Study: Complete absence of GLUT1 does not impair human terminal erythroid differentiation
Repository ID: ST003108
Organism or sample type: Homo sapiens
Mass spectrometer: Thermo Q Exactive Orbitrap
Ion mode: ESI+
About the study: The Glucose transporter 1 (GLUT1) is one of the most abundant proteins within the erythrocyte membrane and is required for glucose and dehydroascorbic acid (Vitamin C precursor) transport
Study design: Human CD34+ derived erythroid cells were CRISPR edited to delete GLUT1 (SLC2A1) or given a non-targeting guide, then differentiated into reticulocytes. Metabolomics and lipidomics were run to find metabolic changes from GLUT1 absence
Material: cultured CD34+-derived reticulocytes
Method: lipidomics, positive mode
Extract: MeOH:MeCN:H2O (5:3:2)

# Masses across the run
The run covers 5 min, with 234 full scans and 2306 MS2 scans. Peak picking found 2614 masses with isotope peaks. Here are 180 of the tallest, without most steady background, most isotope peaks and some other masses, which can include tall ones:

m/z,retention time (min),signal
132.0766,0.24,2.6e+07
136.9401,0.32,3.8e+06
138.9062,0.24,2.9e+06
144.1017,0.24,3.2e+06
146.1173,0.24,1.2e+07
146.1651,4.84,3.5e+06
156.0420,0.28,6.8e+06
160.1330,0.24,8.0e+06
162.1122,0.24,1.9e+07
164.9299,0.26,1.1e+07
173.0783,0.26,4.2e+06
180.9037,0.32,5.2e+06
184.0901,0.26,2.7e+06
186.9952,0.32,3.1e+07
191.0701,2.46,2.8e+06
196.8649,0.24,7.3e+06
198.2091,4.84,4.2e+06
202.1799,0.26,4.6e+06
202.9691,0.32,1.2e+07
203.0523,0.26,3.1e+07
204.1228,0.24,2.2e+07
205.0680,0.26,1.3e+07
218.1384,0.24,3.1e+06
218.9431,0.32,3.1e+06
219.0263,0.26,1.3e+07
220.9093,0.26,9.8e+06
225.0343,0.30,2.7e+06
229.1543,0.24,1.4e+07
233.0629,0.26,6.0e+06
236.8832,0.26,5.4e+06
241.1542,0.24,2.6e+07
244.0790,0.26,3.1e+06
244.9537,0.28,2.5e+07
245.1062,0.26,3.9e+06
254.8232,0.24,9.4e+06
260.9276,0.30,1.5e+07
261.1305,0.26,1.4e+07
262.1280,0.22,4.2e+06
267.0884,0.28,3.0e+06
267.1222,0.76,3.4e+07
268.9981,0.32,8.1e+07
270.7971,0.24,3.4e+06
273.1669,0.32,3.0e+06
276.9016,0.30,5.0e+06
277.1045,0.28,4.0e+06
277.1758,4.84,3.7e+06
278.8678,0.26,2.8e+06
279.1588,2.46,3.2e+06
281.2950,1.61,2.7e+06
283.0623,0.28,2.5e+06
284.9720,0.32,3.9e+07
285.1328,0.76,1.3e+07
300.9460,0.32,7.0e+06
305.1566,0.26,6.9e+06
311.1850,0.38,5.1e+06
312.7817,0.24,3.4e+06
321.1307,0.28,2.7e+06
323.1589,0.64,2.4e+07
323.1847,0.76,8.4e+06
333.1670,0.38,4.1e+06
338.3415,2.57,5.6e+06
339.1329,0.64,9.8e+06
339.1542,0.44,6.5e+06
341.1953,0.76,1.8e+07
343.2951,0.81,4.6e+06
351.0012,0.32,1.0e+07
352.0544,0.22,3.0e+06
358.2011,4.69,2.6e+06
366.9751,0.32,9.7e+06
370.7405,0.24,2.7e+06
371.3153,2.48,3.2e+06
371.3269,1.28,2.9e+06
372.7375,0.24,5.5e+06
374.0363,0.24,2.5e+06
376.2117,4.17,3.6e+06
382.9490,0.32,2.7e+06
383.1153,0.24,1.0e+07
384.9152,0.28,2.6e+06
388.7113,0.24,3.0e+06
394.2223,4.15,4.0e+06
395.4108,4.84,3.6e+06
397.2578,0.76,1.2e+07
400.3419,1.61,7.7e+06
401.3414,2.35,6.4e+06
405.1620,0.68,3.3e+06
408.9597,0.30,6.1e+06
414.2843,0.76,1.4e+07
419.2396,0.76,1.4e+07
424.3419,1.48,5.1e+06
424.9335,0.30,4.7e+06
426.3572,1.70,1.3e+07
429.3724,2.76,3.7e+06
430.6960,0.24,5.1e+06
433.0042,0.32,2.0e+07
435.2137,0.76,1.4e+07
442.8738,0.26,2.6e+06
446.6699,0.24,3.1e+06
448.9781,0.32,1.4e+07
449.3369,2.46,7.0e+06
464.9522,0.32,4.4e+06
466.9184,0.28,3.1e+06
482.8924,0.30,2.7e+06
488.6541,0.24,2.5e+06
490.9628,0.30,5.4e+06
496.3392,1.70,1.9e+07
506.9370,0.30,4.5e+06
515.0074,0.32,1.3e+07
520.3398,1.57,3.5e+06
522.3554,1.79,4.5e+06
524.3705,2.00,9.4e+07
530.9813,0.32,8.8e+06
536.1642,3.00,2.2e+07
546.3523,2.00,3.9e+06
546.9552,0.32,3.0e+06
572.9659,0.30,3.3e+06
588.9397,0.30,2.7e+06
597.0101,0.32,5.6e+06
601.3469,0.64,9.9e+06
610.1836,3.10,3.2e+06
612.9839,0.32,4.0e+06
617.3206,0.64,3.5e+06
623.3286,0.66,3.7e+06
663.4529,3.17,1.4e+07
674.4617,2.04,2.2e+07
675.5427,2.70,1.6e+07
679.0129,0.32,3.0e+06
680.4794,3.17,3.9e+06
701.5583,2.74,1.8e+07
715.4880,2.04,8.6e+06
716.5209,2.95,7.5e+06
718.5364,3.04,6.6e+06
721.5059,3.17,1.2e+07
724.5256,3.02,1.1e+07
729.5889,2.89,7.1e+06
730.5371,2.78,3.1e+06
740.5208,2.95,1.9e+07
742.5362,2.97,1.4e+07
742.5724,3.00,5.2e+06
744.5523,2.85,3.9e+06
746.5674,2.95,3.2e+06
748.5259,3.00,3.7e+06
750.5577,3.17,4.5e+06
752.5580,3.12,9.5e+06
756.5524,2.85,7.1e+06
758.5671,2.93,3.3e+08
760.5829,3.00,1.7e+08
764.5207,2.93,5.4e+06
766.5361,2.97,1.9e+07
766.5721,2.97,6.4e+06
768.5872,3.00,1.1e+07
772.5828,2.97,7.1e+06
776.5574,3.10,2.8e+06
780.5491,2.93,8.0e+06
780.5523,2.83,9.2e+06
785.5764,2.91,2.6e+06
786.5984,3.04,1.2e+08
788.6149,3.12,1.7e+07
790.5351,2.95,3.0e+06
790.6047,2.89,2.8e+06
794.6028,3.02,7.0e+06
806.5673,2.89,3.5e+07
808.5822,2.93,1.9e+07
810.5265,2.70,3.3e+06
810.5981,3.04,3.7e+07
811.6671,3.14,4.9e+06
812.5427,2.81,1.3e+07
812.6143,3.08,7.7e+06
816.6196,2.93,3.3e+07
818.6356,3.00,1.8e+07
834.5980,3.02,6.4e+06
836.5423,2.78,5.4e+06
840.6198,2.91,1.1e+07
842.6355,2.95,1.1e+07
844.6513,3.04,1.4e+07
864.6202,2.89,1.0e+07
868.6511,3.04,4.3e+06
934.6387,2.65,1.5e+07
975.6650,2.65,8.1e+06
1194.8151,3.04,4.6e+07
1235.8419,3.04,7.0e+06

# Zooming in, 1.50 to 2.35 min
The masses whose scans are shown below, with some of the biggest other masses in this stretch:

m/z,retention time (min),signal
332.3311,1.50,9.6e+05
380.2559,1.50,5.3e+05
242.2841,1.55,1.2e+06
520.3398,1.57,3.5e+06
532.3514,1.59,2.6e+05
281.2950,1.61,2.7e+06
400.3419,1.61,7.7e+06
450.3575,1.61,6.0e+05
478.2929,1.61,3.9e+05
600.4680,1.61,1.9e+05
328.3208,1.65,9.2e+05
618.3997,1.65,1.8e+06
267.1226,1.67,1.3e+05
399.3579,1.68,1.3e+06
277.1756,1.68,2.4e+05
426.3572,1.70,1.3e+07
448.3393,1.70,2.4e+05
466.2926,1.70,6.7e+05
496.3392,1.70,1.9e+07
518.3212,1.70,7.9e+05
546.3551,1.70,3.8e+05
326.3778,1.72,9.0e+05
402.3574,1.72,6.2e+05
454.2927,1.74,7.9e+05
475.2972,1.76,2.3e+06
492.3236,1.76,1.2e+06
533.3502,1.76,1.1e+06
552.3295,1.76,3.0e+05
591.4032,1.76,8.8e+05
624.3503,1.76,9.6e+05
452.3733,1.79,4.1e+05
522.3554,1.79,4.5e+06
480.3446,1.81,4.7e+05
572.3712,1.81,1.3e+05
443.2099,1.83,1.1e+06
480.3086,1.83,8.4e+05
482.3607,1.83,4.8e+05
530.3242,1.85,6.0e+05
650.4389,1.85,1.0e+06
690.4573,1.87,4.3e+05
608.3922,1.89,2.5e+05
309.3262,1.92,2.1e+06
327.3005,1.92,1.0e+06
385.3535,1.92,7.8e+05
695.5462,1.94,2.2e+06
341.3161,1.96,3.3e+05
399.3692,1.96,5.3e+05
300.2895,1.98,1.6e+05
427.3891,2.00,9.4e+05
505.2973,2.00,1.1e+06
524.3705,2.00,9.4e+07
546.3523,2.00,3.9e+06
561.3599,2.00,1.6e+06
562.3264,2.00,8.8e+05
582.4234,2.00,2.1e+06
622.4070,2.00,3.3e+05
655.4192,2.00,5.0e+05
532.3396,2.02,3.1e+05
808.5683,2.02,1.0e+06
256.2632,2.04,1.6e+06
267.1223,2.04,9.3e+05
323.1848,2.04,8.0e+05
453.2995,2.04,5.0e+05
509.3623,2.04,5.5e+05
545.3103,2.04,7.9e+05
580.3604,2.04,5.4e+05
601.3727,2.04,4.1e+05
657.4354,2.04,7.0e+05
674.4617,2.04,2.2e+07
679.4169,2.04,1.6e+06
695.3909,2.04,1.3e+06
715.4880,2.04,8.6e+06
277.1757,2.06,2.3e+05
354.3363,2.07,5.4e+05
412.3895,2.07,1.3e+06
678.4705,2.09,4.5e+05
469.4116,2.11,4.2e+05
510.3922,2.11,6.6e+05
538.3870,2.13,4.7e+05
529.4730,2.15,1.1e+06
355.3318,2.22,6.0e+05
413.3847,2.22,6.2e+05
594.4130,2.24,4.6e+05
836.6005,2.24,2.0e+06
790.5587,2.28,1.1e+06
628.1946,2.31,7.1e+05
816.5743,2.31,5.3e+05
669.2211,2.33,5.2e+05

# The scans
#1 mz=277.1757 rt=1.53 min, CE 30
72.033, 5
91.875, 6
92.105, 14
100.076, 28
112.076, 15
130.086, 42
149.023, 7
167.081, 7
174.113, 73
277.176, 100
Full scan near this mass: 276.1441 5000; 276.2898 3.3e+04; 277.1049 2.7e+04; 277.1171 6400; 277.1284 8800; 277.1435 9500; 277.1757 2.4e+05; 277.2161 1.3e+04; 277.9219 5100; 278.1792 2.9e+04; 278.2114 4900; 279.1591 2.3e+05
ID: Tentative composition C12H25N2O5+.
Peak assignments:
277.176 C12H25N2O5+ precursor
174.113 C8H16NO3+ loss of C4H9NO2
130.086 C6H12NO2+ loss of C6H13NO3
112.076 C6H10NO+ loss of C6H15NO4
100.076 C5H10NO+ loss of C7H15NO4

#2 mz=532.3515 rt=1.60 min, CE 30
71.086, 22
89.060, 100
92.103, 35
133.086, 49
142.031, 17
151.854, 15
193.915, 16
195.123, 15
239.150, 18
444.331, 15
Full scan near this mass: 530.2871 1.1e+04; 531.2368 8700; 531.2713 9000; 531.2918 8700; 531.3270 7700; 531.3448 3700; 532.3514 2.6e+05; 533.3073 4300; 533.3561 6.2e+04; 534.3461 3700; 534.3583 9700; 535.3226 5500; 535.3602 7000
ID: No confident formula. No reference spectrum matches.

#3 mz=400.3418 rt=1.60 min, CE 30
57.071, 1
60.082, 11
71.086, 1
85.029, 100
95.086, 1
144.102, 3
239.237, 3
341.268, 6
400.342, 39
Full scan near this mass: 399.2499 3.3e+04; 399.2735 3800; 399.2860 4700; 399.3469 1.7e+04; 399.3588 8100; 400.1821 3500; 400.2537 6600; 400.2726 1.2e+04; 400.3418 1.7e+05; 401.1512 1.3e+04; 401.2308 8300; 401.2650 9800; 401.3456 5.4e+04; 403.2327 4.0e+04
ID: Composition C23H46NO4+; not identified further. Class: Fatty Acyls.
Peak assignments:
400.342 C23H46NO4+ precursor
85.029 C4H5O2+
60.082 C3H10N+

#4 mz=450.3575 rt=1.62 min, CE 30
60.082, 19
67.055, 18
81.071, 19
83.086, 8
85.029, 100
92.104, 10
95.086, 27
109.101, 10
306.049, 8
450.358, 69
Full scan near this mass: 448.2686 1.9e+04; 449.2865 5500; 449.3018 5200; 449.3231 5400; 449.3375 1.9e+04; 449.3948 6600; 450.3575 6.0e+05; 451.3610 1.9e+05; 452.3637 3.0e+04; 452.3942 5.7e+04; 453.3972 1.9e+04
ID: Composition C27H48NO4+; not identified further. Class: Fatty Acyls.
Peak assignments:
450.358 C27H48NO4+ precursor
109.101 C8H13+
95.086 C7H11+
85.029 C4H5O2+
83.086 C6H11+
81.071 C6H9+
67.055 C5H7+
60.082 C3H10N+

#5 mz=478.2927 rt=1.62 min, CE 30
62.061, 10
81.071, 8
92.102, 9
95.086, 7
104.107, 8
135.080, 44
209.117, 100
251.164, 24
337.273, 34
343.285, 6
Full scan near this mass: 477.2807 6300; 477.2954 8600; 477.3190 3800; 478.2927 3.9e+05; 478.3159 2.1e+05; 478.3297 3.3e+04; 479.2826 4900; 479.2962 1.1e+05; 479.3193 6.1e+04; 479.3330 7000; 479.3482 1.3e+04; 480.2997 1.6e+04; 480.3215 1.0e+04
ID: Lipid: LPE 18:2 (C23H44NO7P, [M+H]+).
Peak assignments:
343.285 C20H39O4+ loss of C3H6NO3P
251.164 C15H23O3+
209.117 C12H17O3+
135.080 C9H11O+
95.086 C7H11+
81.071 C6H9+
62.061 C2H8NO+

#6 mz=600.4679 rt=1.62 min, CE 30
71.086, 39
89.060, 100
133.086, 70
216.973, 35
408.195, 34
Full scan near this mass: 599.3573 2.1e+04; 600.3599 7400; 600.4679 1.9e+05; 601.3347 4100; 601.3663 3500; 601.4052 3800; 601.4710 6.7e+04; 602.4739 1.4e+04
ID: [M+NH4]+ of C30H62O10: Polidocanol, CCCCCCCCCCCCOCCOCCOCCOCCOCCOCCOCCOCCOCCO, or an isomer much like it. Class: Organooxygen compounds.
Peak assignments:
133.086 C6H13O3+
89.060 C4H9O2+
71.086 C5H11+
Candidates for C30H62O10 [M+NH4]+, with the chance of each:
Polidocanol, CCCCCCCCCCCCOCCOCCOCCOCCOCCOCCOCCOCCOCCO: 0.48
CCCCCCCOCCOCCOCCOCCOCCOCCOCCOCCOCCOCCCCC: 0.10
CCCCCCOCCOCCOCCOCCOCCOCCOCCOCCOCCOCCCCCC: 0.03
none of these: 0.39

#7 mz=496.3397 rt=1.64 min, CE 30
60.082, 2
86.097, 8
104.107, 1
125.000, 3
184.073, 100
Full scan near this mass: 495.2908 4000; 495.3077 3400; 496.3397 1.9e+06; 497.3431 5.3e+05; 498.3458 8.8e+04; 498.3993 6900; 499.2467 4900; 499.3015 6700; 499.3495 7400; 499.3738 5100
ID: Composition C24H51NO7P+; not identified further. Class: Glycerophospholipids.
Peak assignments:
184.073 C5H15NO4P+
86.097 C5H12N+

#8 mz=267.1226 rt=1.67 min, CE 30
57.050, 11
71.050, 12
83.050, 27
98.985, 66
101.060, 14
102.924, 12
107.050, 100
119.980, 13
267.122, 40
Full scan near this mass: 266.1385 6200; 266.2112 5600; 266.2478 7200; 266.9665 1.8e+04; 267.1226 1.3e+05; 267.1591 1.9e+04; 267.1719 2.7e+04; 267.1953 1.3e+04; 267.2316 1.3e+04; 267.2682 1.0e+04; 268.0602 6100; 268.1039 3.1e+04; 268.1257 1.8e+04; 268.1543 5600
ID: Composition C14H19O5+; not identified further. This scan alone may not settle the call.
Peak assignments:
267.122 C14H19O5+ precursor
107.050 C7H7O+ loss of C7H12O4
101.060 C5H9O2+ loss of C9H10O3
83.050 C5H7O+ loss of C9H12O4
71.050 C4H7O+ loss of C10H12O4

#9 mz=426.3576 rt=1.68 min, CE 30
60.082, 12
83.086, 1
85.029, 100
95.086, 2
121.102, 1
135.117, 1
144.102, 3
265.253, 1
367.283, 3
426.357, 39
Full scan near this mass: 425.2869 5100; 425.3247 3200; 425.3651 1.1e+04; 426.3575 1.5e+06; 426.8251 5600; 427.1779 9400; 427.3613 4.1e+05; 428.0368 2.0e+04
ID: Composition C25H48NO4+; not identified further. Class: Fatty Acyls.
Peak assignments:
426.357 C25H48NO4+ precursor
85.029 C4H5O2+
60.082 C3H10N+

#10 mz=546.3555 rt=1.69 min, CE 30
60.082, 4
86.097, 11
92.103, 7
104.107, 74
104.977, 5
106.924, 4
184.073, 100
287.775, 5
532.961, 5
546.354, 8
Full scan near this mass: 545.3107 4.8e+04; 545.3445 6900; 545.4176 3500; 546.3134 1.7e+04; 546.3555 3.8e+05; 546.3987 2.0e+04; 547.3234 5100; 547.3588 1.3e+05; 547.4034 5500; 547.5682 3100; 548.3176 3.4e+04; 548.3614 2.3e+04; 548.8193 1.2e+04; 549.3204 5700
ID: LPC 20:3, C28H52NO7P, [M+H]+; lysophosphatidylcholine by its class-specific fragments.
Peak assignments:
546.354 C28H53NO7P+ precursor
184.073 C5H15NO4P+
104.107 C5H14NO+
86.097 C5H12N+
60.082 C3H10N+

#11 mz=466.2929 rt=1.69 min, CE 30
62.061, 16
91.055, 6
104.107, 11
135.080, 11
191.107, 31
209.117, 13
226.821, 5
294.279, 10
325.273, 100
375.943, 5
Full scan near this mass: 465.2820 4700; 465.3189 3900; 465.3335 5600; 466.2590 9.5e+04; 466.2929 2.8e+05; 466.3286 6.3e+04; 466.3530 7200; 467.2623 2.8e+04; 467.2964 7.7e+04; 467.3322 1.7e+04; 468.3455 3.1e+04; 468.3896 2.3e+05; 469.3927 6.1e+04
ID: Level 3: LPE 17:1 | C22H44NO7P | [M+H]+.
Peak assignments:
209.117 C12H17O3+
191.107 C12H15O2+
135.080 C9H11O+
91.055 C7H7+
62.061 C2H8NO+

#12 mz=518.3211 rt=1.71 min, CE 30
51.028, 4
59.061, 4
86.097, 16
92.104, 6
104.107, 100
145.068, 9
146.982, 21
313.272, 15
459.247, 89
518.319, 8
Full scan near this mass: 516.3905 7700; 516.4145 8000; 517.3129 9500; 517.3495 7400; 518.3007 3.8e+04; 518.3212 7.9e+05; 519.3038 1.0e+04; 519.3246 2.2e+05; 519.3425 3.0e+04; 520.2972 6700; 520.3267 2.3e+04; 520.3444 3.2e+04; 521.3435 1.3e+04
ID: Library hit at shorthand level: LPC 16:0 | C24H50NO7P | [M+Na]+. Class: lysophosphatidylcholine.
Peak assignments:
518.319 C24H50NNaO7P+ precursor
146.982 C2H5NaO4P+
104.107 C5H14NO+
86.097 C5H12N+

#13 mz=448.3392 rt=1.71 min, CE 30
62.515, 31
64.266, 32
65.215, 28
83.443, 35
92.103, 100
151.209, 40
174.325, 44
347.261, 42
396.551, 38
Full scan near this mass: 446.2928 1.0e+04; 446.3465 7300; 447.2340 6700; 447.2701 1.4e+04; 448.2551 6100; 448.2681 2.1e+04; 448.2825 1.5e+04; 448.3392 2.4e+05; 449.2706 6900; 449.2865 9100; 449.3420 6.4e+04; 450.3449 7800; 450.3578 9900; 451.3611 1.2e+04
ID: Composition C25H47NNaO4+; not identified further. Another ion of the same compound would help confirm this. Much of the strong signal is not assigned to this ion.

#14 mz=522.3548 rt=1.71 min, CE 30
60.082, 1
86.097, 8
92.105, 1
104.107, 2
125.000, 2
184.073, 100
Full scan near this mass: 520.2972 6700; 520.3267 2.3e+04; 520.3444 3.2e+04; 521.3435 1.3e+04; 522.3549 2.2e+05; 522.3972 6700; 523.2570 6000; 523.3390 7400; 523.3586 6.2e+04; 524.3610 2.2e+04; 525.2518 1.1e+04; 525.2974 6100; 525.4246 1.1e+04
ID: Composition C26H53NO7P+; not identified further. Class: Glycerophospholipids.
Peak assignments:
184.073 C5H15NO4P+
86.097 C5H12N+

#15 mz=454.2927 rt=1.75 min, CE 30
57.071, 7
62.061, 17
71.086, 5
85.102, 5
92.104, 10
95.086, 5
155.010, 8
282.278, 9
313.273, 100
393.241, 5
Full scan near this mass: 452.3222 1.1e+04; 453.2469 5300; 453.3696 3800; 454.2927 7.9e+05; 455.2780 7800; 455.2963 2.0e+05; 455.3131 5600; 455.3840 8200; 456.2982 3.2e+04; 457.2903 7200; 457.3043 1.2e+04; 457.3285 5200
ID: Fragments are those of a lysophosphatidylethanolamine. Mass fits LPE 16:0, C21H44NO7P, as [M+H]+.
Peak assignments:
393.241 C19H38O6P+ loss of C2H7NO
155.010 C3H8O5P+
95.086 C7H11+
85.102 C6H13+
71.086 C5H11+
62.061 C2H8NO+
57.071 C4H9+

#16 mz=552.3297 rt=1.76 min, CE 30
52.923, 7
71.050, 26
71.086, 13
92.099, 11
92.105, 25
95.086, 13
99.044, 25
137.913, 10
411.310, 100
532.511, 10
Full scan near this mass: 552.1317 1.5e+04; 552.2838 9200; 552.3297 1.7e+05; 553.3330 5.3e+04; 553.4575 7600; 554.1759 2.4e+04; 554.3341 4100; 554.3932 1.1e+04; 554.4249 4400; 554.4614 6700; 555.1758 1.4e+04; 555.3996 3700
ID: Composition C26H51NO9P+; not identified further. Class: Glycerophospholipids.
Peak assignments:
411.310 C24H43O5+ loss of C2H8NO4P
99.044 C5H7O2+
95.086 C7H11+
71.086 C5H11+
71.050 C4H7O+

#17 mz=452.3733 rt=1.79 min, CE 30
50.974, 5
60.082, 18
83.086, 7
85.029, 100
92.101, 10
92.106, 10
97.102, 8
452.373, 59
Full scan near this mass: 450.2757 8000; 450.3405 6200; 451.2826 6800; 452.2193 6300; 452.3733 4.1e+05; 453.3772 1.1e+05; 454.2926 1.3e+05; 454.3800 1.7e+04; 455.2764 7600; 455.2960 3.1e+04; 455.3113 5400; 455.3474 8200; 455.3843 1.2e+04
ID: Composition C27H50NO4+; not identified further. Class: Fatty Acyls.
Peak assignments:
452.373 C27H50NO4+ precursor
97.102 C7H13+
85.029 C4H5O2+
83.086 C6H11+
60.082 C3H10N+

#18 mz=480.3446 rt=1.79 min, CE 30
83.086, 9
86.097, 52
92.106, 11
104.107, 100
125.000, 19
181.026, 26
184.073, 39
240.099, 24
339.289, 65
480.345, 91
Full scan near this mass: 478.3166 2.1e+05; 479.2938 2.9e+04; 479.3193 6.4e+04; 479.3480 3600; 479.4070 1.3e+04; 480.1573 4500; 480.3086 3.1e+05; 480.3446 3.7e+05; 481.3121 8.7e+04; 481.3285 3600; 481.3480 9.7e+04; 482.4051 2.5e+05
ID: C24H51NO6P+; most likely C24H50NO6P as [M+H]+. No structure assigned. Class: Glycerophospholipids.
Peak assignments:
480.345 C24H51NO6P+ precursor
181.026 C5H10O5P+
125.000 C2H6O4P+
104.107 C5H14NO+
86.097 C5H12N+
83.086 C6H11+

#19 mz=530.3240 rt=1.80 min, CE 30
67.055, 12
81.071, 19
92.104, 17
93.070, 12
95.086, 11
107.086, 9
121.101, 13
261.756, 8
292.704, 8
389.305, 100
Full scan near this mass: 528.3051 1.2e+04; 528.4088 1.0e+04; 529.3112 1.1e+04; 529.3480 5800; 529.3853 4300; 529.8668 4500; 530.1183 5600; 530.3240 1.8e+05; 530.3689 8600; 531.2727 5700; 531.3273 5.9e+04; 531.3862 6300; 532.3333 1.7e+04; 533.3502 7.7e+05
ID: Fragments are those of a lysophosphatidylethanolamine. Mass fits LPE 22:4, C27H48NO7P, as [M+H]+.
Peak assignments:
121.101 C9H13+
107.086 C8H11+
95.086 C7H11+
93.070 C7H9+
81.071 C6H9+
67.055 C5H7+

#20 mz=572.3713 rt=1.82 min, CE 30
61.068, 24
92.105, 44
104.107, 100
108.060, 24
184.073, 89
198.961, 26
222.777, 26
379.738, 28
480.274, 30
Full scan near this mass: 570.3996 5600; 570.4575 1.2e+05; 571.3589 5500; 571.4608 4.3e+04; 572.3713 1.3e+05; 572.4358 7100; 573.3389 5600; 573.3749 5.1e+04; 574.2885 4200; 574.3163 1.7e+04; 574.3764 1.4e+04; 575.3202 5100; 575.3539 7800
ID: lysophosphatidylcholine; LPC 22:4; C30H54NO7P; [M+H]+.
Peak assignments:
184.073 C5H15NO4P+
104.107 C5H14NO+

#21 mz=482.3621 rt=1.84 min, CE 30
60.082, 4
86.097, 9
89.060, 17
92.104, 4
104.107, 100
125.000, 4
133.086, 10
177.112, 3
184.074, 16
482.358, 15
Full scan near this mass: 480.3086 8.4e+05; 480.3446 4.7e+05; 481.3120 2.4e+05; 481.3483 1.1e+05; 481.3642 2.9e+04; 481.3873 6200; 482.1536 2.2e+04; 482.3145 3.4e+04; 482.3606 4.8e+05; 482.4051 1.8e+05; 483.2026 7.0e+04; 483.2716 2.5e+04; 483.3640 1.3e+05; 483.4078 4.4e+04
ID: Tentative: LPC O-16:0 (C24H52NO6P, [M+H]+). The isomer PC O-16:0 fits about as well. (ether lysophosphatidylcholine).
Peak assignments:
482.358 C24H53NO6P+ precursor
184.074 C5H15NO4P+
125.000 C2H6O4P+
104.107 C5H14NO+
86.097 C5H12N+
60.082 C3H10N+

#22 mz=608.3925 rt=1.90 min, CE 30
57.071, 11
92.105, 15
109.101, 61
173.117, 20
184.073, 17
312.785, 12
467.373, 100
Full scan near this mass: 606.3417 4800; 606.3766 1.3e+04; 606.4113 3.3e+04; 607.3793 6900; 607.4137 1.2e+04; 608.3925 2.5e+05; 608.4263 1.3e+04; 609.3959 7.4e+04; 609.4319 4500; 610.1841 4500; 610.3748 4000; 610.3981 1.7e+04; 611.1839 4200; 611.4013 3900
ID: Composition C30H59NO9P+; not identified further. Class: Glycerophospholipids.
Peak assignments:
467.373 C28H51O5+ loss of C2H8NO4P
184.073 C5H15NO4P+
173.117 C9H17O3+
109.101 C8H13+
57.071 C4H9+

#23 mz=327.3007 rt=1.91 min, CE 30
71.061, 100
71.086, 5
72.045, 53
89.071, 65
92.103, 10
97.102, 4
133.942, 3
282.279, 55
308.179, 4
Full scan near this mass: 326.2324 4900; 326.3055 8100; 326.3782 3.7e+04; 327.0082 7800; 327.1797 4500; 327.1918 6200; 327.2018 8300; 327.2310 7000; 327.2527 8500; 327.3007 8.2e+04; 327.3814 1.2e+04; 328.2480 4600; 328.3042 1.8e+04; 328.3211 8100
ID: C19H39N2O2+; most likely C19H38N2O2 as [M+H]+. No structure assigned.
Peak assignments:
89.071 C3H9N2O+
72.045 C3H6NO+
71.086 C5H11+
71.061 C3H7N2+
Candidates for C19H38N2O2 [M+H]+, with the chance of each:
CCCCCCCCCCCCCCCC(=O)NCCNC=O (in silico): 0.07
N-(3-amino-3-oxopropyl)hexadecanamide, CCCCCCCCCCCCCCCC(=O)NCCC(N)=O: 0.04
none of these: 0.89

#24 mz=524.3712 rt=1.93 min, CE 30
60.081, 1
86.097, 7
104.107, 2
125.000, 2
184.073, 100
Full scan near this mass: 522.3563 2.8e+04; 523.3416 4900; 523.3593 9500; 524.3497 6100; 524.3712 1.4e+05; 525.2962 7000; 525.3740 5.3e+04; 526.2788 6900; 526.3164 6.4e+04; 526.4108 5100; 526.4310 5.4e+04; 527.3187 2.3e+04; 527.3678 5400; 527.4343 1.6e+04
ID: Composition C26H55NO7P+; not identified further. Class: Glycerophospholipids.
Peak assignments:
184.073 C5H15NO4P+
86.097 C5H12N+

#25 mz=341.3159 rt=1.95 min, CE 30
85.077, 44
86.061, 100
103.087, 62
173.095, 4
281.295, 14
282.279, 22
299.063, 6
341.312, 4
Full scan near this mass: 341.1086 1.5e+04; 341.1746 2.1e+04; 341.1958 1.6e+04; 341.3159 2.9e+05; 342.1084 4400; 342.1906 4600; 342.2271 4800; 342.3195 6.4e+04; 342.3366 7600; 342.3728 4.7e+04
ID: C20H41N2O2+; most likely C20H40N2O2 as [M+H]+. No structure assigned.
Peak assignments:
282.279 C18H36NO+ loss of C2H5NO
281.295 C18H37N2+ loss of C2H4O2
103.087 C4H11N2O+
86.061 C4H8NO+
85.077 C4H9N2+
Candidates for C20H40N2O2 [M+H]+, with the chance of each:
CCCCCCCCCCCCCCCC(=O)NCCNC(C)=O (in silico): 0.20
none of these: 0.80

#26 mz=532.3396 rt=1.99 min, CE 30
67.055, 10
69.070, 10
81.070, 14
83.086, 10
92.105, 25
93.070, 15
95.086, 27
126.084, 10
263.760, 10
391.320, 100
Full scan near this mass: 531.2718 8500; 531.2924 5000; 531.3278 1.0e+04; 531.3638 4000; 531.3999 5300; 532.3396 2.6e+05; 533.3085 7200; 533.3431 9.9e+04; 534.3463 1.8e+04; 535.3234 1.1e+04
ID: Level 3: LPE 22:3 | C27H50NO7P | [M+H]+.
Peak assignments:
95.086 C7H11+
93.070 C7H9+
83.086 C6H11+
81.070 C6H9+
69.070 C5H9+
67.055 C5H7+

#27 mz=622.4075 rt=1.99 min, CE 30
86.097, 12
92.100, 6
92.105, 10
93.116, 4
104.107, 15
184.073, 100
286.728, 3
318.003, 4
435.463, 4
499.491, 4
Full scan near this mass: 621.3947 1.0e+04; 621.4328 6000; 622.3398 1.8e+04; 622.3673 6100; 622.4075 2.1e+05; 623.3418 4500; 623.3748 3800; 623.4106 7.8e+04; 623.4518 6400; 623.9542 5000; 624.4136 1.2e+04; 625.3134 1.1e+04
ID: Composition C31H61NO9P+; not identified further. Class: Glycerophospholipids.
Peak assignments:
184.073 C5H15NO4P+
104.107 C5H14NO+
86.097 C5H12N+

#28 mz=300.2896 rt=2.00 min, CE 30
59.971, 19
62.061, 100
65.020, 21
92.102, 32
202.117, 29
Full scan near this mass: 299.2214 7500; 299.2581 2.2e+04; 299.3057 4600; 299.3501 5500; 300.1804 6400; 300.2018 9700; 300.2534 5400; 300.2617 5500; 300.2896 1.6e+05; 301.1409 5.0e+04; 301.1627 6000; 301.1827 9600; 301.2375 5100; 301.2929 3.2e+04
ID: Level 3: NAE 16:0 | C18H37NO2 | [M+H]+. Branching and the place of the chain on the backbone are not determined.
Peak assignments:
62.061 C2H8NO+

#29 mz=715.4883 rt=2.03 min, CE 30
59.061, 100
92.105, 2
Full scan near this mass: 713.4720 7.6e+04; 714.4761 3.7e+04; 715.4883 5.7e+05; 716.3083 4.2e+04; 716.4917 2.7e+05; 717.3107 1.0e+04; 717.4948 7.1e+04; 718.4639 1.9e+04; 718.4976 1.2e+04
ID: Composition C41H67N2O8+; not identified further. Another ion of the same compound would help confirm this.
Peak assignments:
59.061 C2H7N2+

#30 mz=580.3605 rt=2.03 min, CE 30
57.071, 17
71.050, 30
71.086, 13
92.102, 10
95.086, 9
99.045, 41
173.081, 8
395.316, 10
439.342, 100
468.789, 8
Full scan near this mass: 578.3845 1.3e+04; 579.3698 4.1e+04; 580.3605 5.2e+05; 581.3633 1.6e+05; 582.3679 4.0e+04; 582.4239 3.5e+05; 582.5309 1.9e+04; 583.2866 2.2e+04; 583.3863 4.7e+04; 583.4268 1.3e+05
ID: Composition C28H55NO9P+; not identified further. Class: Glycerophospholipids.
Peak assignments:
439.342 C26H47O5+ loss of C2H8NO4P
395.316 C24H43O4+ loss of C4H12NO5P
173.081 C8H13O4+
99.045 C5H7O2+
95.086 C7H11+
71.086 C5H11+
71.050 C4H7O+
57.071 C4H9+

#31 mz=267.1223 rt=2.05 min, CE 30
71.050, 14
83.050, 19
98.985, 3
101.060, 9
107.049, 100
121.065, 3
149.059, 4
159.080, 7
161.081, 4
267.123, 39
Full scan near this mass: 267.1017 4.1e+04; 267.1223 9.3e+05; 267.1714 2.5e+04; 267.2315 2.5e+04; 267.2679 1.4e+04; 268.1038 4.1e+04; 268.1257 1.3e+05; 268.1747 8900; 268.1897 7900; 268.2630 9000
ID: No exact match. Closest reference: Phomopsolid B, CC=C(C)C(=O)OC1C=CC(=O)OC1C=CC(O)C(C)O ([M+H-H2O]+ 279.1227), shifted by -12.0000 (-C). That gives C14H19O5+. Treat the relationship as a lead only.
Peak assignments:
267.123 C14H19O5+ precursor
149.059 C9H9O2+ loss of C5H10O3
121.065 C8H9O+ loss of C6H10O4
107.049 C7H7O+ loss of C7H12O4
101.060 C5H9O2+ loss of C9H10O3
83.050 C5H7O+ loss of C9H12O4
71.050 C4H7O+ loss of C10H12O4

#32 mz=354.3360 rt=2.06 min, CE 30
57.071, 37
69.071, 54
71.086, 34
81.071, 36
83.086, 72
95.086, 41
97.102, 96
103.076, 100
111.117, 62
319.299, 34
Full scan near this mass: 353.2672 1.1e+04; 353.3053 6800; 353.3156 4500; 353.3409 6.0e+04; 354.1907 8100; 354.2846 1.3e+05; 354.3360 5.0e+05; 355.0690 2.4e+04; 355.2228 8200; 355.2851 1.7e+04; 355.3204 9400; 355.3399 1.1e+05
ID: Composition C22H44NO2+; not identified further.
Peak assignments:
111.117 C8H15+
103.076 C5H11O2+
97.102 C7H13+
95.086 C7H11+
83.086 C6H11+
81.071 C6H9+
71.086 C5H11+
69.071 C5H9+
57.071 C4H9+

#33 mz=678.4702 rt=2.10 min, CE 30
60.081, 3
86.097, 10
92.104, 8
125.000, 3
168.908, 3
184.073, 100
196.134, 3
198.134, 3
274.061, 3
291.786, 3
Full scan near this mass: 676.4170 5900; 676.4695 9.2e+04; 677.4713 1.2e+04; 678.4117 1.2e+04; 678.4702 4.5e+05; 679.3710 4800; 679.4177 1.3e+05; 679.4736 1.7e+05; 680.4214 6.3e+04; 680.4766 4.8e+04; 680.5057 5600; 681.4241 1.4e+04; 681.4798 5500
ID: Composition C35H69NO9P+; not identified further. Class: Glycerophospholipids.
Peak assignments:
184.073 C5H15NO4P+
86.097 C5H12N+

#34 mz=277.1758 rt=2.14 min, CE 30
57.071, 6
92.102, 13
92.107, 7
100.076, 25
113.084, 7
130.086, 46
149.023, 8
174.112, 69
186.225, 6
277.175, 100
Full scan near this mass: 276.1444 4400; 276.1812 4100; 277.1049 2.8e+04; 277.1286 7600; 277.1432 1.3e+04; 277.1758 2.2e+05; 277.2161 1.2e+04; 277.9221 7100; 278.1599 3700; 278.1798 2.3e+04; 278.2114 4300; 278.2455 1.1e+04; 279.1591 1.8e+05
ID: Tentative composition C12H25N2O5+.
Peak assignments:
277.175 C12H25N2O5+ precursor
174.112 C8H16NO3+ loss of C4H9NO2
149.023 C8H5O3+
130.086 C6H12NO2+ loss of C6H13NO3
100.076 C5H10NO+ loss of C7H15NO4
57.071 C4H9+

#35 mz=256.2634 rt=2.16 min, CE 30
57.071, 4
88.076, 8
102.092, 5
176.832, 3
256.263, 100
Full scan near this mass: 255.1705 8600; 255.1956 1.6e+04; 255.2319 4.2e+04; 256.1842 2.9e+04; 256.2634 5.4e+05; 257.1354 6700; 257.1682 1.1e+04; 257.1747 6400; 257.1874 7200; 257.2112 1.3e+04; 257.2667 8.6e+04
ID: C16H34NO+; most likely C16H33NO as [M+H]+. No structure assigned.
Peak assignments:
256.263 C16H34NO+ precursor
102.092 C5H12NO+ loss of C11H22
88.076 C4H10NO+ loss of C12H24
57.071 C4H9+ loss of C12H25NO

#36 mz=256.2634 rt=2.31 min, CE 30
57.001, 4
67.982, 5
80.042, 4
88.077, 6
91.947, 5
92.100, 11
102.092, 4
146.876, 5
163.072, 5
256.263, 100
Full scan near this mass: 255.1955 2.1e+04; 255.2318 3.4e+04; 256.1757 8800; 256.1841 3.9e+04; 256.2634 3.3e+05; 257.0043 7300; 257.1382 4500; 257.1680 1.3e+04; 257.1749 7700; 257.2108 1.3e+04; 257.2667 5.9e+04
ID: Tentative composition C16H34NO+.

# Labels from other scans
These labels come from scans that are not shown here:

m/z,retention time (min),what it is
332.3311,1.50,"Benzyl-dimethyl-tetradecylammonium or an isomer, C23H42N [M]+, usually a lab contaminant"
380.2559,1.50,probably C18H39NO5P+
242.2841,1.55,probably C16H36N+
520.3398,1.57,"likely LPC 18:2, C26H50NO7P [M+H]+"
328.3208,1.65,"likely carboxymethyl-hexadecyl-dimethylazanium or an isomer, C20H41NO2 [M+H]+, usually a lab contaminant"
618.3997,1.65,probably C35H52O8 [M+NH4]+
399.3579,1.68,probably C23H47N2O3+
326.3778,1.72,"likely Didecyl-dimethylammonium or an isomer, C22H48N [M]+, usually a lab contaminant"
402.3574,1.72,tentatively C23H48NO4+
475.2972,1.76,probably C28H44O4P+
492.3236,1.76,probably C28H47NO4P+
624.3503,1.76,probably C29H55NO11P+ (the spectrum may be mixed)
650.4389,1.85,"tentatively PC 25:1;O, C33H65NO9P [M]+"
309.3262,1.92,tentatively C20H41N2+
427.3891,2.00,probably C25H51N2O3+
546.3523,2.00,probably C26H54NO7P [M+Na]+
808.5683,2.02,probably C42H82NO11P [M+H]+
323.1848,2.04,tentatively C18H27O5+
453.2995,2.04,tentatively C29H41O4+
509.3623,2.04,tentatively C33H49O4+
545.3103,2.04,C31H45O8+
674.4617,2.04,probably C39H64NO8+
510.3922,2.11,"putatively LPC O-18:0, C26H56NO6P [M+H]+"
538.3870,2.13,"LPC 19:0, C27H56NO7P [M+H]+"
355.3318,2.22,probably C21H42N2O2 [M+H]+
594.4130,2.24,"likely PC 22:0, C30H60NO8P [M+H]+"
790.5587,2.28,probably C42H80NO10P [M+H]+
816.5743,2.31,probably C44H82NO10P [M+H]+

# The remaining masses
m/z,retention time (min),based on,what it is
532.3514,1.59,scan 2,unassigned
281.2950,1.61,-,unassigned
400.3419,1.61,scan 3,C23H46NO4+
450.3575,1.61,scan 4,C27H48NO4+
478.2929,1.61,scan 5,"LPE 18:2, C23H44NO7P [M+H]+"
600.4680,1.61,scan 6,"Polidocanol or an isomer, C30H62O10 [M+NH4]+, usually a lab contaminant"
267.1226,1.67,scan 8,probably C14H19O5+
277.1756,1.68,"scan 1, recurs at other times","tentatively C12H25N2O5+ (perhaps background, or a peak's tail)"
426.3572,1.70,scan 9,C25H48NO4+
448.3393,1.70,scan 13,probably C25H47NNaO4+ (the spectrum may be mixed)
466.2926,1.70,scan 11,"LPE 17:1, C22H44NO7P [M+H]+"
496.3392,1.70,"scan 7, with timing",probably [M+H]+ of the molecule that gives 518.3212 (putatively LPC 16:0)
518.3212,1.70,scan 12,"putatively LPC 16:0, C24H50NO7P [M+Na]+"
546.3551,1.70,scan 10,"LPC 20:3, C28H52NO7P [M+H]+"
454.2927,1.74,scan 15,"LPE 16:0, C21H44NO7P [M+H]+"
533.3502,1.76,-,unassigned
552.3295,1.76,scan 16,C26H51NO9P+
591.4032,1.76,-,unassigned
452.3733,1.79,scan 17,C27H50NO4+
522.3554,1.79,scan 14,C26H53NO7P+
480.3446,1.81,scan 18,probably C24H50NO6P [M+H]+
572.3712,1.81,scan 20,"LPC 22:4, C30H54NO7P [M+H]+"
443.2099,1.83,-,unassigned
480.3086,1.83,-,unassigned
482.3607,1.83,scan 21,"tentatively LPC O-16:0 or an isomer, C24H52NO6P [M+H]+"
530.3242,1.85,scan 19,"LPE 22:4, C27H48NO7P [M+H]+"
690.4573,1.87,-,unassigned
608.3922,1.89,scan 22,C30H59NO9P+
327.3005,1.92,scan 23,probably C19H38N2O2 [M+H]+
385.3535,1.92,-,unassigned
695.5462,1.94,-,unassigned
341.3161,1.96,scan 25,probably C20H40N2O2 [M+H]+
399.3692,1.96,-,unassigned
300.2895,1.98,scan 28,"NAE 16:0, C18H37NO2 [M+H]+"
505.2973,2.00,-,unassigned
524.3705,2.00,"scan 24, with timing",probably [M+H]+ of the molecule that gives 546.3523 (C26H54NO7P)
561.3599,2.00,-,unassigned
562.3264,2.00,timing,probably [M+K]+ of the molecule that gives 546.3523 (C26H54NO7P)
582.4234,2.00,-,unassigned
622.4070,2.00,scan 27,C31H61NO9P+
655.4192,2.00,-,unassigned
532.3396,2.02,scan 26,"LPE 22:3, C27H50NO7P [M+H]+"
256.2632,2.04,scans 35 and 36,probably C16H33NO [M+H]+
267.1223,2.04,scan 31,C14H19O5+
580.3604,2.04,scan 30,C28H55NO9P+
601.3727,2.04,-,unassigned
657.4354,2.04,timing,probably [M+H]+ of the molecule that gives 674.4617 (C39H60O8)
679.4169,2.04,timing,probably [M+Na]+ of the molecule that gives 674.4617 (C39H60O8)
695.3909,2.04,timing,probably [M+K]+ of the molecule that gives 674.4617 (C39H60O8)
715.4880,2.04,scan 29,probably C41H67N2O8+
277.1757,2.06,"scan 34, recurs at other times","tentatively C12H25N2O5+ (perhaps background, or a peak's tail)"
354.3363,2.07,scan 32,C22H44NO2+
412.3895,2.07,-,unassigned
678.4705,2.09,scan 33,C35H69NO9P+
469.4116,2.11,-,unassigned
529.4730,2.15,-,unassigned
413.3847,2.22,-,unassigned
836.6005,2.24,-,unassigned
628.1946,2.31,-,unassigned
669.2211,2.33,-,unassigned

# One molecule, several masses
- At 1.70 min, 2 masses probably come from one molecule, putatively LPC 16:0 (C24H50NO7P): 518.3212 [M+Na]+ and 496.3392 [M+H]+.
- At 2.00 min, 3 masses probably come from one molecule, C26H54NO7P: 546.3523 [M+Na]+, 524.3705 [M+H]+ and 562.3264 [M+K]+.
- At 2.04 min, 4 masses probably come from one molecule, C39H60O8: 674.4617 [M+NH4]+, 657.4354 [M+H]+, 679.4169 [M+Na]+ and 695.3909 [M+K]+.